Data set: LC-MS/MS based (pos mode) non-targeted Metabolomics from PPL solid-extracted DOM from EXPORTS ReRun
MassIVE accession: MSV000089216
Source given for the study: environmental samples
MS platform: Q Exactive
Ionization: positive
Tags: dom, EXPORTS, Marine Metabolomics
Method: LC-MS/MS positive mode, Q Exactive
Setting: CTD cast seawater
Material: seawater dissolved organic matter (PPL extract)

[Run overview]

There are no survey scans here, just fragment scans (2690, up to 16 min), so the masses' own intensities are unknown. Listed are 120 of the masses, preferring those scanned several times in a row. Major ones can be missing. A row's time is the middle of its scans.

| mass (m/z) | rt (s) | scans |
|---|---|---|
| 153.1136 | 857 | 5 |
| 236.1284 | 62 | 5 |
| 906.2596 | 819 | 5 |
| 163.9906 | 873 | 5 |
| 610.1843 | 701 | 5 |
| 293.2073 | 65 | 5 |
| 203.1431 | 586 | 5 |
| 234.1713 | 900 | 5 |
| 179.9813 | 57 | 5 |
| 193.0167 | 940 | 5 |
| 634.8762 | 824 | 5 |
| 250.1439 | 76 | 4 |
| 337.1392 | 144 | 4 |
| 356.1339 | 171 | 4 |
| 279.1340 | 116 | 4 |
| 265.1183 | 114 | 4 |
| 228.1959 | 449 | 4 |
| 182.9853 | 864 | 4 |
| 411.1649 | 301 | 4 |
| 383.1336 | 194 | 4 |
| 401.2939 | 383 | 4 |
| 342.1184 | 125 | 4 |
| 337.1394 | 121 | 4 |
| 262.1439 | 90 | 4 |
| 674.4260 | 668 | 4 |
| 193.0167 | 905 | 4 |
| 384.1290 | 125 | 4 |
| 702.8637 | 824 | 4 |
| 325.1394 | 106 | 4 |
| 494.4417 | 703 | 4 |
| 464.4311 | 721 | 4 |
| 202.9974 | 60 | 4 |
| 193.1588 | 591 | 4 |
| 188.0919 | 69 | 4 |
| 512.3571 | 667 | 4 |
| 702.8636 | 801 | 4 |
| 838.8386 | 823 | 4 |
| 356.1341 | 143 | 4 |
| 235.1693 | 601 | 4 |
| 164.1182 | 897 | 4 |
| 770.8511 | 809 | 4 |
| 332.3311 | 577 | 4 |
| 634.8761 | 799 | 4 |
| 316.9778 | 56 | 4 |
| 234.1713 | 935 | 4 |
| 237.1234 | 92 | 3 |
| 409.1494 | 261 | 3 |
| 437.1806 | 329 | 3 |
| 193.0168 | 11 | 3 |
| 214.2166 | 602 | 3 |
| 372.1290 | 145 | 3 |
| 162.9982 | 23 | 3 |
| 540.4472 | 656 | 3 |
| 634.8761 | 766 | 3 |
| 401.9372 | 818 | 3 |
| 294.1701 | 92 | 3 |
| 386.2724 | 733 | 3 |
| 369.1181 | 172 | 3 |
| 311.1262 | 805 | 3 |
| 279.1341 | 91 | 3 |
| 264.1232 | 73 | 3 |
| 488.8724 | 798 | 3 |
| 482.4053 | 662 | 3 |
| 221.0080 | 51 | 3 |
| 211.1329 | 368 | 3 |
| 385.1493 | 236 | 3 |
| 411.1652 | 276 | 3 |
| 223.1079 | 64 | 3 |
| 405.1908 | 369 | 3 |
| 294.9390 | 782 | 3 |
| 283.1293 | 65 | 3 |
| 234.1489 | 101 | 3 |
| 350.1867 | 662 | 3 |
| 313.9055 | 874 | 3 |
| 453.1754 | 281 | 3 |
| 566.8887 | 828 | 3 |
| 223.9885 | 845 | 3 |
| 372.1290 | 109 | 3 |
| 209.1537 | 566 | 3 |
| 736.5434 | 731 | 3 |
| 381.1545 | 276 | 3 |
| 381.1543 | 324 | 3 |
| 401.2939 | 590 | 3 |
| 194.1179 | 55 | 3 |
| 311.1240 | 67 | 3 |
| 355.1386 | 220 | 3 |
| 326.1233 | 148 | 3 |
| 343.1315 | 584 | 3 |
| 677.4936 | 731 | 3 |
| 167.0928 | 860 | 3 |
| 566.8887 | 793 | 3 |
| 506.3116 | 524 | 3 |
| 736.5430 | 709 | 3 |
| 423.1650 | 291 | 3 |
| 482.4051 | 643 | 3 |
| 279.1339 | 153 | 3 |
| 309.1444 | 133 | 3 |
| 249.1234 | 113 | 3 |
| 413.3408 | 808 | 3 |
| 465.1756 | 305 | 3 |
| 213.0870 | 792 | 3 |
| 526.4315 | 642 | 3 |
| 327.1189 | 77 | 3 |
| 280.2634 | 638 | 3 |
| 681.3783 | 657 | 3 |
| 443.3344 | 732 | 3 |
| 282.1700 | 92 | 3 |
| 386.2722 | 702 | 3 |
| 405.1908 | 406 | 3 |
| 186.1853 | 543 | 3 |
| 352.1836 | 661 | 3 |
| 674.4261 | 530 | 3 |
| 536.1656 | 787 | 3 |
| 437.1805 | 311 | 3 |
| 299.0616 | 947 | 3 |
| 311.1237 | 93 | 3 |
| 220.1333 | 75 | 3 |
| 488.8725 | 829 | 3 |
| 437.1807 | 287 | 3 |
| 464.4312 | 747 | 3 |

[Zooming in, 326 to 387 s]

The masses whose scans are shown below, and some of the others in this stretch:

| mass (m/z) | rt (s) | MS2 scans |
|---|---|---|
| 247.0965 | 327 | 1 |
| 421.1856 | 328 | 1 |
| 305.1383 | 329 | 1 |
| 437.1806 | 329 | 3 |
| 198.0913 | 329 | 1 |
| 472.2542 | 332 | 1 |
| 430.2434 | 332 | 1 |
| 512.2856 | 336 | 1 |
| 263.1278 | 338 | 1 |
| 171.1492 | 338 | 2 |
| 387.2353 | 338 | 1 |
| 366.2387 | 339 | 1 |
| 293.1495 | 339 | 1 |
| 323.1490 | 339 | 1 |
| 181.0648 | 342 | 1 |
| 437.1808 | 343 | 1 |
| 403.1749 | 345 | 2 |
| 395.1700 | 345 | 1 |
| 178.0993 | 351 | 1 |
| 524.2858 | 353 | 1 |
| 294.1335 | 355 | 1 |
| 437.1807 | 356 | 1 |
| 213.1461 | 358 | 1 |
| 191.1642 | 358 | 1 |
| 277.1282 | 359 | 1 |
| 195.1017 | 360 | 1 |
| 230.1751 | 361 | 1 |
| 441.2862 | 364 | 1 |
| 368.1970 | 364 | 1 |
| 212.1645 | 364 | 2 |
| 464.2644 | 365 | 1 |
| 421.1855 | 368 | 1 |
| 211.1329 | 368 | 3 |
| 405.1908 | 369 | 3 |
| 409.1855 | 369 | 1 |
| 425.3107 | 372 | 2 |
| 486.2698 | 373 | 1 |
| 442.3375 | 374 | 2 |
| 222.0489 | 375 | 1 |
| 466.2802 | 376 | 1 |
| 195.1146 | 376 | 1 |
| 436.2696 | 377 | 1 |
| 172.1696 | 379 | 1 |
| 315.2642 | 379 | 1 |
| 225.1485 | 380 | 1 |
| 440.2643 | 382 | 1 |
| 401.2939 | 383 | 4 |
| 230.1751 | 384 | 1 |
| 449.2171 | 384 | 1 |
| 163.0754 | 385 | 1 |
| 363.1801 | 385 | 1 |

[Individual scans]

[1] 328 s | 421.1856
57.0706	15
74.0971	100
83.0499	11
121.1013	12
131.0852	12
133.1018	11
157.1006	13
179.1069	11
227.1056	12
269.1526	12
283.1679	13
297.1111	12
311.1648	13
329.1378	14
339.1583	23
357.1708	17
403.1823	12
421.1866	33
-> Best ion formula, uncertain: C22H29O8+. Another ion of the same compound would help confirm this.

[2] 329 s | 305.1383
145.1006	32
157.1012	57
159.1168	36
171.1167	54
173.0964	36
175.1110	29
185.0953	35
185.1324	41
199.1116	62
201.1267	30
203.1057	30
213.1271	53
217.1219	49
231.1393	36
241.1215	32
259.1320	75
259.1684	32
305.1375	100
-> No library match. No confident formula. Mass differences fit C2H2O3 to 231.1393, C5H8O4 to 173.0964. Small ions: 173.0964 C12H13O+.

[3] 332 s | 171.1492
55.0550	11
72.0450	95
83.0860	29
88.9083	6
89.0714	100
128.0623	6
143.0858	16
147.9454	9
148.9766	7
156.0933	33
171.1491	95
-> Tentatively 3-Cyclohexyl-1,1-dimethylurea, CN(C)C(=O)NC1CCCCC1 (C9H18N2O, [M+H]+).
Peaks: 55.0550 C4H7+ loss of C5H12N2O; 72.0450 C3H6NO+ loss of C6H13N; 83.0860 C6H11+ loss of C3H8N2O; 89.0714 C3H9N2O+ loss of C6H10; 171.1491 C9H19N2O+ precursor
Ranked candidates for C9H18N2O [M+H]+: 3-Cyclohexyl-1,1-dimethylurea, CN(C)C(=O)NC1CCCCC1: 54%; not listed: 46%

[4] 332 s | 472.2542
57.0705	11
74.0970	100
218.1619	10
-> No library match. No confident formula. Small ions: 74.0970 C4H12N+, 57.0705 C4H9+.

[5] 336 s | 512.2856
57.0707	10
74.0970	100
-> Best ion formula, uncertain: C26H42NO9+. Another ion of the same compound would help confirm this.
Peaks: 57.0707 C4H9+; 74.0970 C4H12N+

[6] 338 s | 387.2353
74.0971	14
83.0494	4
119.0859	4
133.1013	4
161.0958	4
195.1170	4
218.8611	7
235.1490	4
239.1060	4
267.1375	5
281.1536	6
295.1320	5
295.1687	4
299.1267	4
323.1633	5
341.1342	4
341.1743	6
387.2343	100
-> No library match. No confident formula. Small ions: 133.1013 C10H13+, 119.0859 C9H11+, 83.0494 C5H7O+, 74.0971 C4H12N+.

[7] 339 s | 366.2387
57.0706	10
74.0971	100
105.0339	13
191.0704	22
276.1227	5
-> Best ion formula, uncertain: C19H32N3O4+. Another ion of the same compound would help confirm this.
Peaks: 57.0706 C4H9+; 74.0971 C4H12N+; 105.0339 C7H5O+; 191.0704 C11H11O3+ loss of C8H21N3O

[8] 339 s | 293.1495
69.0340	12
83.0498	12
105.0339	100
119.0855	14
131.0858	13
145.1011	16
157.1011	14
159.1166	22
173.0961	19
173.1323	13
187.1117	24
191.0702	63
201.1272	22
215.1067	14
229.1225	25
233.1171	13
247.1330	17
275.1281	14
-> Best ion formula, uncertain: C15H21N2O4+. This spectrum alone may not be enough to confirm it.
Peaks: 69.0340 C4H5O+; 83.0498 C5H7O+; 105.0339 C7H5O+ loss of C8H16N2O3; 119.0855 C9H11+ loss of C6H10N2O4; 131.0858 C10H11+ loss of C5H10N2O4; 145.1011 C11H13+ loss of C4H8N2O4; 157.1011 C12H13+ loss of C3H8N2O4; 159.1166 C12H15+ loss of C3H6N2O4; 173.0961 C12H13O+ loss of C3H8N2O3; 173.1323 C13H17+ loss of C2H4N2O4; 187.1117 C13H15O+ loss of C2H6N2O3; 191.0702 C11H11O3+ loss of C4H10N2O; 201.1272 C14H17O+ loss of CH4N2O3; 215.1067 C14H15O2+ loss of CH6N2O2; 233.1171 C14H17O3+ loss of CH4N2O

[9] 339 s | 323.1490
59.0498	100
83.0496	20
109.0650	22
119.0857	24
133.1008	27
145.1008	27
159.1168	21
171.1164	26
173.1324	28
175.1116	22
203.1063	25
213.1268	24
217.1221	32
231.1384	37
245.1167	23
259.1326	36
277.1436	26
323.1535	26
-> Likely formula C17H22O6 ([M+H]+, ion C17H23O6+).
Peaks: 59.0498 C3H7O+; 83.0496 C5H7O+; 109.0650 C7H9O+; 119.0857 C9H11+; 133.1008 C10H13+ loss of C7H10O6; 145.1008 C11H13+ loss of C6H10O6; 159.1168 C12H15+ loss of C5H8O6; 171.1164 C13H15+ loss of C4H8O6; 173.1324 C13H17+ loss of C4H6O6; 175.1116 C12H15O+ loss of C5H8O5; 217.1221 C14H17O2+ loss of C3H6O4; 231.1384 C15H19O2+ loss of C2H4O4; 277.1436 C16H21O4+ loss of CH2O2; 323.1535 C17H23O6+ precursor

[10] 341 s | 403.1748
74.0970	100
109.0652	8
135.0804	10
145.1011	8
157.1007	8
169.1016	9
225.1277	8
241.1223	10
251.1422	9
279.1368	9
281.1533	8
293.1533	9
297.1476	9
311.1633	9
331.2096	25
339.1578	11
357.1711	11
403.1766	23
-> Best ion formula, uncertain: C22H27O7+. Much of the strong signal is not assigned to this ion.

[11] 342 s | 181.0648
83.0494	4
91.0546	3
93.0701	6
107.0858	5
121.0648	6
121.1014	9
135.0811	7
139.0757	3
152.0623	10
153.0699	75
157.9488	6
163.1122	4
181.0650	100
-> The ion is C13H9O+. This scan alone may not settle the call.
Peaks: 152.0623 C12H8+•; 153.0699 C12H9+ loss of CO; 181.0650 C13H9O+ precursor
Ranked candidates: Fluorenone, O=C1c2ccccc2-c2ccccc21 as [M+H]+: 25%; 4-phenylbenzoic-acid, O=C(O)c1ccc(-c2ccccc2)cc1 as [M+H-H2O]+: 4%; 2-phenylbenzoic acid, O=C(O)c1ccccc1-c1ccccc1 as [M+H-H2O]+: 3%; Phenalen-1-one, O=C1C=Cc2cccc3cccc1c23 as [M+H]+: 3%; not listed: 65%

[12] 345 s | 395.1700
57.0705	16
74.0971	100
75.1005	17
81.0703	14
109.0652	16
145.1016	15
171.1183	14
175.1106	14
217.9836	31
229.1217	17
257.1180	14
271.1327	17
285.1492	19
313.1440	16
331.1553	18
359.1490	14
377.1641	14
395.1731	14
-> Likely formula C20H26O8 ([M+H]+, ion C20H27O8+).
Peaks: 57.0705 C4H9+; 81.0703 C6H9+; 109.0652 C7H9O+; 145.1016 C11H13+; 171.1183 C13H15+; 257.1180 C16H17O3+ loss of C4H10O5; 285.1492 C18H21O3+ loss of C2H6O5; 313.1440 C19H21O4+; 331.1553 C19H23O5+ loss of CH2O2 + H2O; 395.1731 C20H27O8+ precursor
Ranked candidates for C20H26O8 [M+H]+: Glaucarubolone, CC1=CC(=O)C(O)C2(C)C1CC1OC(=O)C(O)C3C(C)C(O)C4(O)OCC13C42: 13%; CC1=CC(=O)CC2(C)C1CC1OC(=O)C(O)C3(O)C4(C)OCC13C2C(O)C4O: 3%; not listed: 84%

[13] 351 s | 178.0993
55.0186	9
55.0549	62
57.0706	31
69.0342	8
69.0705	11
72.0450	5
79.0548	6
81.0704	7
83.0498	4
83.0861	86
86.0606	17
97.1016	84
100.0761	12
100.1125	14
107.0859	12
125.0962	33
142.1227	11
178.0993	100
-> Likely formula C8H16ClNO ([M+H]+, ion C8H17ClNO+).
Peaks: 55.0186 C3H3O+; 55.0549 C4H7+ loss of C4H10ClNO; 57.0706 C4H9+ loss of C4H8ClNO; 69.0342 C4H5O+; 69.0705 C5H9+ loss of C3H8ClNO; 72.0450 C3H6NO+ loss of C5H11Cl; 79.0548 C6H7+; 81.0704 C6H9+; 83.0498 C5H7O+; 83.0861 C6H11+ loss of C2H6ClNO; 86.0606 C4H8NO+ loss of C4H9Cl; 97.1016 C7H13+ loss of CH4ClNO; 100.0761 C5H10NO+ loss of C3H7Cl; 100.1125 C6H14N+ loss of C2H3ClO; 142.1227 C8H16NO+ loss of HCl; 178.0993 C8H17ClNO+ precursor
Ranked candidates for C8H16ClNO [M+H]+: 8-chlorooctanamide, NC(=O)CCCCCCCCl: 34%; 3-chlorooctanamide, CCCCCC(Cl)CC(N)=O: 6%; not listed: 60%

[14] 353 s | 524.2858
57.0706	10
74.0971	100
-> Best ion formula, uncertain: C27H42NO9+. This scan alone may not settle the call.
Peaks: 57.0706 C4H9+; 74.0971 C4H12N+

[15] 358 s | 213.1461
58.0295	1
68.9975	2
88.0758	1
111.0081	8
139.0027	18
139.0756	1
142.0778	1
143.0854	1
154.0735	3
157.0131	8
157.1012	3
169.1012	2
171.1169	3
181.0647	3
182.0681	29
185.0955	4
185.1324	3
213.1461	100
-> The ion is C10H22NaO3+. Another ion of the same compound would help confirm this.

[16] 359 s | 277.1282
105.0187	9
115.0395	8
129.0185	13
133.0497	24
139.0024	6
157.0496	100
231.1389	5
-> Tentatively Triethyl citrate, CCOC(=O)CC(O)(CC(=O)OCC)C(=O)OCC (C12H20O7, [M+H]+).
Peaks: 105.0187 C3H5O4+ loss of C9H16O3; 115.0395 C5H7O3+ loss of C7H14O4; 129.0185 C5H5O4+ loss of C7H16O3; 133.0497 C5H9O4+ loss of C7H12O3; 157.0496 C7H9O4+ loss of C5H12O3
Ranked candidates for C12H20O7 [M+H]+: Triethyl citrate, CCOC(=O)CC(O)(CC(=O)OCC)C(=O)OCC: 63%; not listed: 37%

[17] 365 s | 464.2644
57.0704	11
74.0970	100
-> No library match. Ranked ion formulas (unconfirmed): C25H38NO7+, score 0.87. Small ions: 74.0970 C4H12N+, 57.0704 C4H9+.

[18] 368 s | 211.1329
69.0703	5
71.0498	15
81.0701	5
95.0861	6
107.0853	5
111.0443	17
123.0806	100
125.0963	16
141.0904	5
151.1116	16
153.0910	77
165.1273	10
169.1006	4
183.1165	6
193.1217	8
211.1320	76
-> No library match. No confident formula. Mass differences fit CH2O2 to 165.1273, C2H4O2 to 151.1116. Small ions: 125.0963 C8H13O+, 123.0806 C8H11O+, 111.0443 C6H7O2+, 95.0861 C7H11+, 71.0498 C4H7O+, 69.0703 C5H9+.

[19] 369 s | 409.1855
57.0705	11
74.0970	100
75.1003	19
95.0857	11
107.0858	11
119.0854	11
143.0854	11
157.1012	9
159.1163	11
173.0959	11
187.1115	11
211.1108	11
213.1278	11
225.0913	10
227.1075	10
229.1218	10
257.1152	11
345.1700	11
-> Best ion formula, uncertain: C21H29O8+.

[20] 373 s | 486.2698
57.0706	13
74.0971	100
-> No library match. Ranked ion formulas (unconfirmed): C24H40NO9+, score 0.32. Small ions: 74.0971 C4H12N+.

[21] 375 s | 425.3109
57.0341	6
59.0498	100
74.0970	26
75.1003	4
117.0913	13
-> [M+H]+ of C21H44O8; a weak lead is CC(O)COCC(C)OCC(C)OCC(C)OCC(C)OCC(C)OCC(C)O or something close to it.
Peaks: 57.0341 C3H5O+; 59.0498 C3H7O+; 117.0913 C6H13O2+

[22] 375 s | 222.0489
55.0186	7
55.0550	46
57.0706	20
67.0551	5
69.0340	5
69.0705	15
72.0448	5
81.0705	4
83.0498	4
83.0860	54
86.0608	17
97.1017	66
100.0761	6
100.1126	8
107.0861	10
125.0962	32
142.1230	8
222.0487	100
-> Best ion formula, uncertain: C8H17BrNO+.
Peaks: 55.0186 C3H3O+; 55.0550 C4H7+ loss of C4H10BrNO; 57.0706 C4H9+ loss of C4H8BrNO; 67.0551 C5H7+; 69.0340 C4H5O+; 69.0705 C5H9+ loss of C3H8BrNO; 72.0448 C3H6NO+ loss of C5H11Br; 81.0705 C6H9+; 83.0498 C5H7O+; 83.0860 C6H11+ loss of C2H6BrNO; 86.0608 C4H8NO+ loss of C4H9Br; 97.1017 C7H13+ loss of CH4BrNO; 100.0761 C5H10NO+ loss of C3H7Br; 100.1126 C6H14N+ loss of C2H3BrO; 107.0861 C8H11+; 142.1230 C8H16NO+ loss of HBr; 222.0487 C8H17BrNO+ precursor
Ranked candidates for C8H16BrNO [M+H]+: CCCCCC(Br)CC(N)=O (in silico): 6%; 8-bromooctanamide, NC(=O)CCCCCCCBr: 4%; not listed: 90%

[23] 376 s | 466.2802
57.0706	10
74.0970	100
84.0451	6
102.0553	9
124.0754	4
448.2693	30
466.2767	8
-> Best ion formula, uncertain: C25H40NO7+.
Peaks: 57.0706 C4H9+; 74.0970 C4H12N+; 84.0451 C4H6NO+; 102.0553 C4H8NO2+; 124.0754 C7H10NO+; 466.2767 C25H40NO7+ precursor

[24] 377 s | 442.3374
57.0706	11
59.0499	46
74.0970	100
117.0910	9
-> Elutes with scan 21, and together they fit one molecule, C21H44O8, as [M+H]+ there and [M+NH4]+ here. That would make the ion C21H48NO8+.
Peaks: 57.0706 C4H9+; 59.0499 C3H7O+; 117.0910 C6H13O2+

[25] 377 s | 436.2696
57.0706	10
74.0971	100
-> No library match. Ranked ion formulas (unconfirmed): C24H38NO6+, score 0.52. Small ions: 74.0971 C4H12N+.

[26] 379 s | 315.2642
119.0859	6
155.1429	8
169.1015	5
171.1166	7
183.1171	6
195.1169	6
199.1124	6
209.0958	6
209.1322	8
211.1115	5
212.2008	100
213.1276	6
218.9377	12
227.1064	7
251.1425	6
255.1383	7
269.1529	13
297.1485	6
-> Likely formula C17H34N2O3 ([M+H]+, ion C17H35N2O3+). Class: Carboxylic acids and derivatives.
Peaks: 119.0859 C9H11+; 155.1429 C10H19O+ loss of C7H16N2O2; 169.1015 C13H13+; 171.1166 C13H15+; 212.2008 C13H26NO+ loss of C4H9NO2
Ranked candidates: 2-[3-(decanoylamino)propyl-dimethylazaniumyl]acetate, CCCCCCCCCC(=O)NCCC[N+](C)(C)CC(=O)[O-] as [M+H]+: 20%; carboxymethyl-[3-(decanoylamino)propyl]-dimethylazanium, CCCCCCCCCC(=O)NCCC[N+](C)(C)CC(=O)O as [M]+: 11%; not listed: 69%

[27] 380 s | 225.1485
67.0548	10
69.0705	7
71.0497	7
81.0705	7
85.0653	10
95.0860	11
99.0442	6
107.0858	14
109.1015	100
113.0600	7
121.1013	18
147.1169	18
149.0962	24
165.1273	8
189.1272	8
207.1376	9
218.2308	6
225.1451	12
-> Likely formula C13H20O3 ([M+H]+, ion C13H21O3+).
Peaks: 67.0548 C5H7+ loss of C8H14O3; 69.0705 C5H9+ loss of C8H12O3; 71.0497 C4H7O+ loss of C9H14O2; 81.0705 C6H9+ loss of C7H12O3; 85.0653 C5H9O+ loss of C8H12O2; 95.0860 C7H11+ loss of C6H10O3; 99.0442 C5H7O2+ loss of C8H14O; 107.0858 C8H11+ loss of C5H10O3; 109.1015 C8H13+ loss of C5H8O3; 113.0600 C6H9O2+ loss of C7H12O; 121.1013 C9H13+ loss of C4H8O3; 147.1169 C11H15+ loss of C2H6O3; 149.0962 C10H13O+ loss of C3H8O2; 165.1273 C11H17O+ loss of C2H4O2; 189.1272 C13H17O+ loss of 2 H2O

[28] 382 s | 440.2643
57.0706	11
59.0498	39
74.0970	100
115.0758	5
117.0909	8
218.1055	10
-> Best ion formula, uncertain: C23H38NO7+. Another ion of the same compound would help confirm this.
Peaks: 57.0706 C4H9+; 59.0498 C3H7O+; 74.0970 C4H12N+; 115.0758 C6H11O2+; 117.0909 C6H13O2+

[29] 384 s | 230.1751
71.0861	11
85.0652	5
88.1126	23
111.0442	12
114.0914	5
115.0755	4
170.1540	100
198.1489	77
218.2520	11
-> Likely formula C12H23NO3 ([M+H]+, ion C12H24NO3+). Class: Fatty Acyls.
Peaks: 71.0861 C5H11+ loss of C7H13NO3; 85.0652 C5H9O+ loss of C7H15NO2; 88.1126 C5H14N+ loss of C7H10O3; 111.0442 C6H7O2+; 114.0914 C6H12NO+ loss of C6H12O2; 115.0755 C6H11O2+ loss of C6H13NO; 170.1540 C10H20NO+ loss of C2H4O2; 198.1489 C11H20NO2+ loss of CH4O

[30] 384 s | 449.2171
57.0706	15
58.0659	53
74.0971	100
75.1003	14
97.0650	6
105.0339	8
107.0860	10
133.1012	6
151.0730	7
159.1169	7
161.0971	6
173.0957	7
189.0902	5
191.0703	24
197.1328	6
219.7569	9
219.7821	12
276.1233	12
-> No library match. No confident formula. Small ions: 159.1169 C12H15+, 133.1012 C10H13+, 107.0860 C8H11+, 97.0650 C6H9O+, 74.0971 C4H12N+.

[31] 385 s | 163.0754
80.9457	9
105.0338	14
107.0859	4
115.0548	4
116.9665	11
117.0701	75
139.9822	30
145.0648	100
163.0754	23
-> Likely formula C10H10O2 ([M+H]+, ion C10H11O2+).
Peaks: 105.0338 C7H5O+ loss of C3H6O; 107.0859 C8H11+ loss of C2O2; 115.0548 C9H7+ loss of CH4O2; 117.0701 C9H9+ loss of CH2O2; 145.0648 C10H9O+ loss of H2O; 163.0754 C10H11O2+ precursor
Ranked candidates for C10H10O2 [M+H]+: Benzoylacetone, CC(=O)CC(=O)c1ccccc1: 6%; 4-oxo-4-phenylbutanal, O=CCCC(=O)c1ccccc1: 3%; Allyl benzoate, C=CCOC(=O)c1ccccc1: 3%; not listed: 88%

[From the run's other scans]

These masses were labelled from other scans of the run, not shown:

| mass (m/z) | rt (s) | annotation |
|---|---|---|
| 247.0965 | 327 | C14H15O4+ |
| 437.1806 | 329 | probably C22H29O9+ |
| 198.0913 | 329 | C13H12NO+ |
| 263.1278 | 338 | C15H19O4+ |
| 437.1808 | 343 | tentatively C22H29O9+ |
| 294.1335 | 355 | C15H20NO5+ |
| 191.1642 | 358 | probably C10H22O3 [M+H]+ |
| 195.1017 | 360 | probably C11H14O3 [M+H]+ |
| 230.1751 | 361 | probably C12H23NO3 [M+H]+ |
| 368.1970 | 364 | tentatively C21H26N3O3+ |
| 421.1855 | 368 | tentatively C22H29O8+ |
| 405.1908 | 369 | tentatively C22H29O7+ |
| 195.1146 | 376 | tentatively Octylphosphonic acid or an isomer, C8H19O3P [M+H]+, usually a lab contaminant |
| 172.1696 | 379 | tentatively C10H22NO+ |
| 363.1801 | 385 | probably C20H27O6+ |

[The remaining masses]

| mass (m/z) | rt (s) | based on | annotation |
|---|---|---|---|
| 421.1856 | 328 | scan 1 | tentatively C22H29O8+ |
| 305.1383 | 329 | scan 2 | unlabelled |
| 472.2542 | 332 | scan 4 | unlabelled |
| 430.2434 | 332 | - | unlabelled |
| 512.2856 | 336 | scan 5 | tentatively C26H42NO9+ |
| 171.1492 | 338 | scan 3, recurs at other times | tentatively 3-Cyclohexyl-1,1-dimethylurea, C9H18N2O [M+H]+ (perhaps background, or a peak's tail) |
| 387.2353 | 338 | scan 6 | unlabelled |
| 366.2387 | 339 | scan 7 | tentatively C19H32N3O4+ |
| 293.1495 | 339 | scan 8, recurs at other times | tentatively C15H21N2O4+ (perhaps background, or a peak's tail) |
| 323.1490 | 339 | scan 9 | probably C17H22O6 [M+H]+ |
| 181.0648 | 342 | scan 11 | probably C13H9O+ |
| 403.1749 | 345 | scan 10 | tentatively C22H27O7+ (the spectrum may be mixed) |
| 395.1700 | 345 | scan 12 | probably C20H26O8 [M+H]+ |
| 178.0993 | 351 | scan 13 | probably C8H16ClNO [M+H]+ |
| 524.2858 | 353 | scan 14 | tentatively C27H42NO9+ |
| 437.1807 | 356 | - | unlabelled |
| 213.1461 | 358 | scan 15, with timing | probably [M+Na]+ of the molecule that gives 191.1642 (C10H22O3) |
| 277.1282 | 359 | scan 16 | tentatively Triethyl citrate, C12H20O7 [M+H]+, usually a lab contaminant |
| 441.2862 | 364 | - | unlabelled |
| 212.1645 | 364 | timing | probably [M+H-H2O]+ of the molecule that gives 230.1751 (C12H23NO3) |
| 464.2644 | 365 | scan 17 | unlabelled |
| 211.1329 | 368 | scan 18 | unlabelled |
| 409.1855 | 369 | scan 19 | tentatively C21H29O8+ |
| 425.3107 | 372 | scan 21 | tentatively CC(O)COCC(C)OCC(C)OCC(C)OCC(C)OCC(C)OCC(C)O or an isomer, C21H44O8 [M+H]+, usually a lab contaminant |
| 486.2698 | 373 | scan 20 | unlabelled |
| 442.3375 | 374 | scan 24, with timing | probably [M+NH4]+ of the molecule that gives 425.3107 (tentatively CC(O)COCC(C)OCC(C)OCC(C)OCC(C)OCC(C)OCC(C)O or an isomer), usually a lab contaminant |
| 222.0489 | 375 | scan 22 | tentatively C8H17BrNO+ |
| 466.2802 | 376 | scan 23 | tentatively C25H40NO7+ |
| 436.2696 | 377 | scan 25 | unlabelled |
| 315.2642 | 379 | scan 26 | probably C17H34N2O3 [M+H]+ |
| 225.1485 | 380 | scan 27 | probably C13H20O3 [M+H]+ |
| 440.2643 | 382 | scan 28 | tentatively C23H38NO7+ |
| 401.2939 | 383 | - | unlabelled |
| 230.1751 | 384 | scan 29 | probably C12H23NO3 [M+H]+ |
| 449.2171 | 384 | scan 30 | unlabelled |
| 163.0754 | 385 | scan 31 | probably C10H10O2 [M+H]+ |

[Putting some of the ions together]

- At 358 s, 2 masses probably come from one molecule, C10H22O3: 191.1642 [M+H]+ and 213.1461 [M+Na]+.
- At 361 s, 2 masses probably come from one molecule, C12H23NO3: 230.1751 [M+H]+ and 212.1645 [M+H-H2O]+.
- At 372 s, 2 masses probably come from one molecule, tentatively CC(O)COCC(C)OCC(C)OCC(C)OCC(C)OCC(C)OCC(C)O or an isomer (C21H44O8), usually a lab contaminant: 425.3107 [M+H]+ and 442.3375 [M+NH4]+.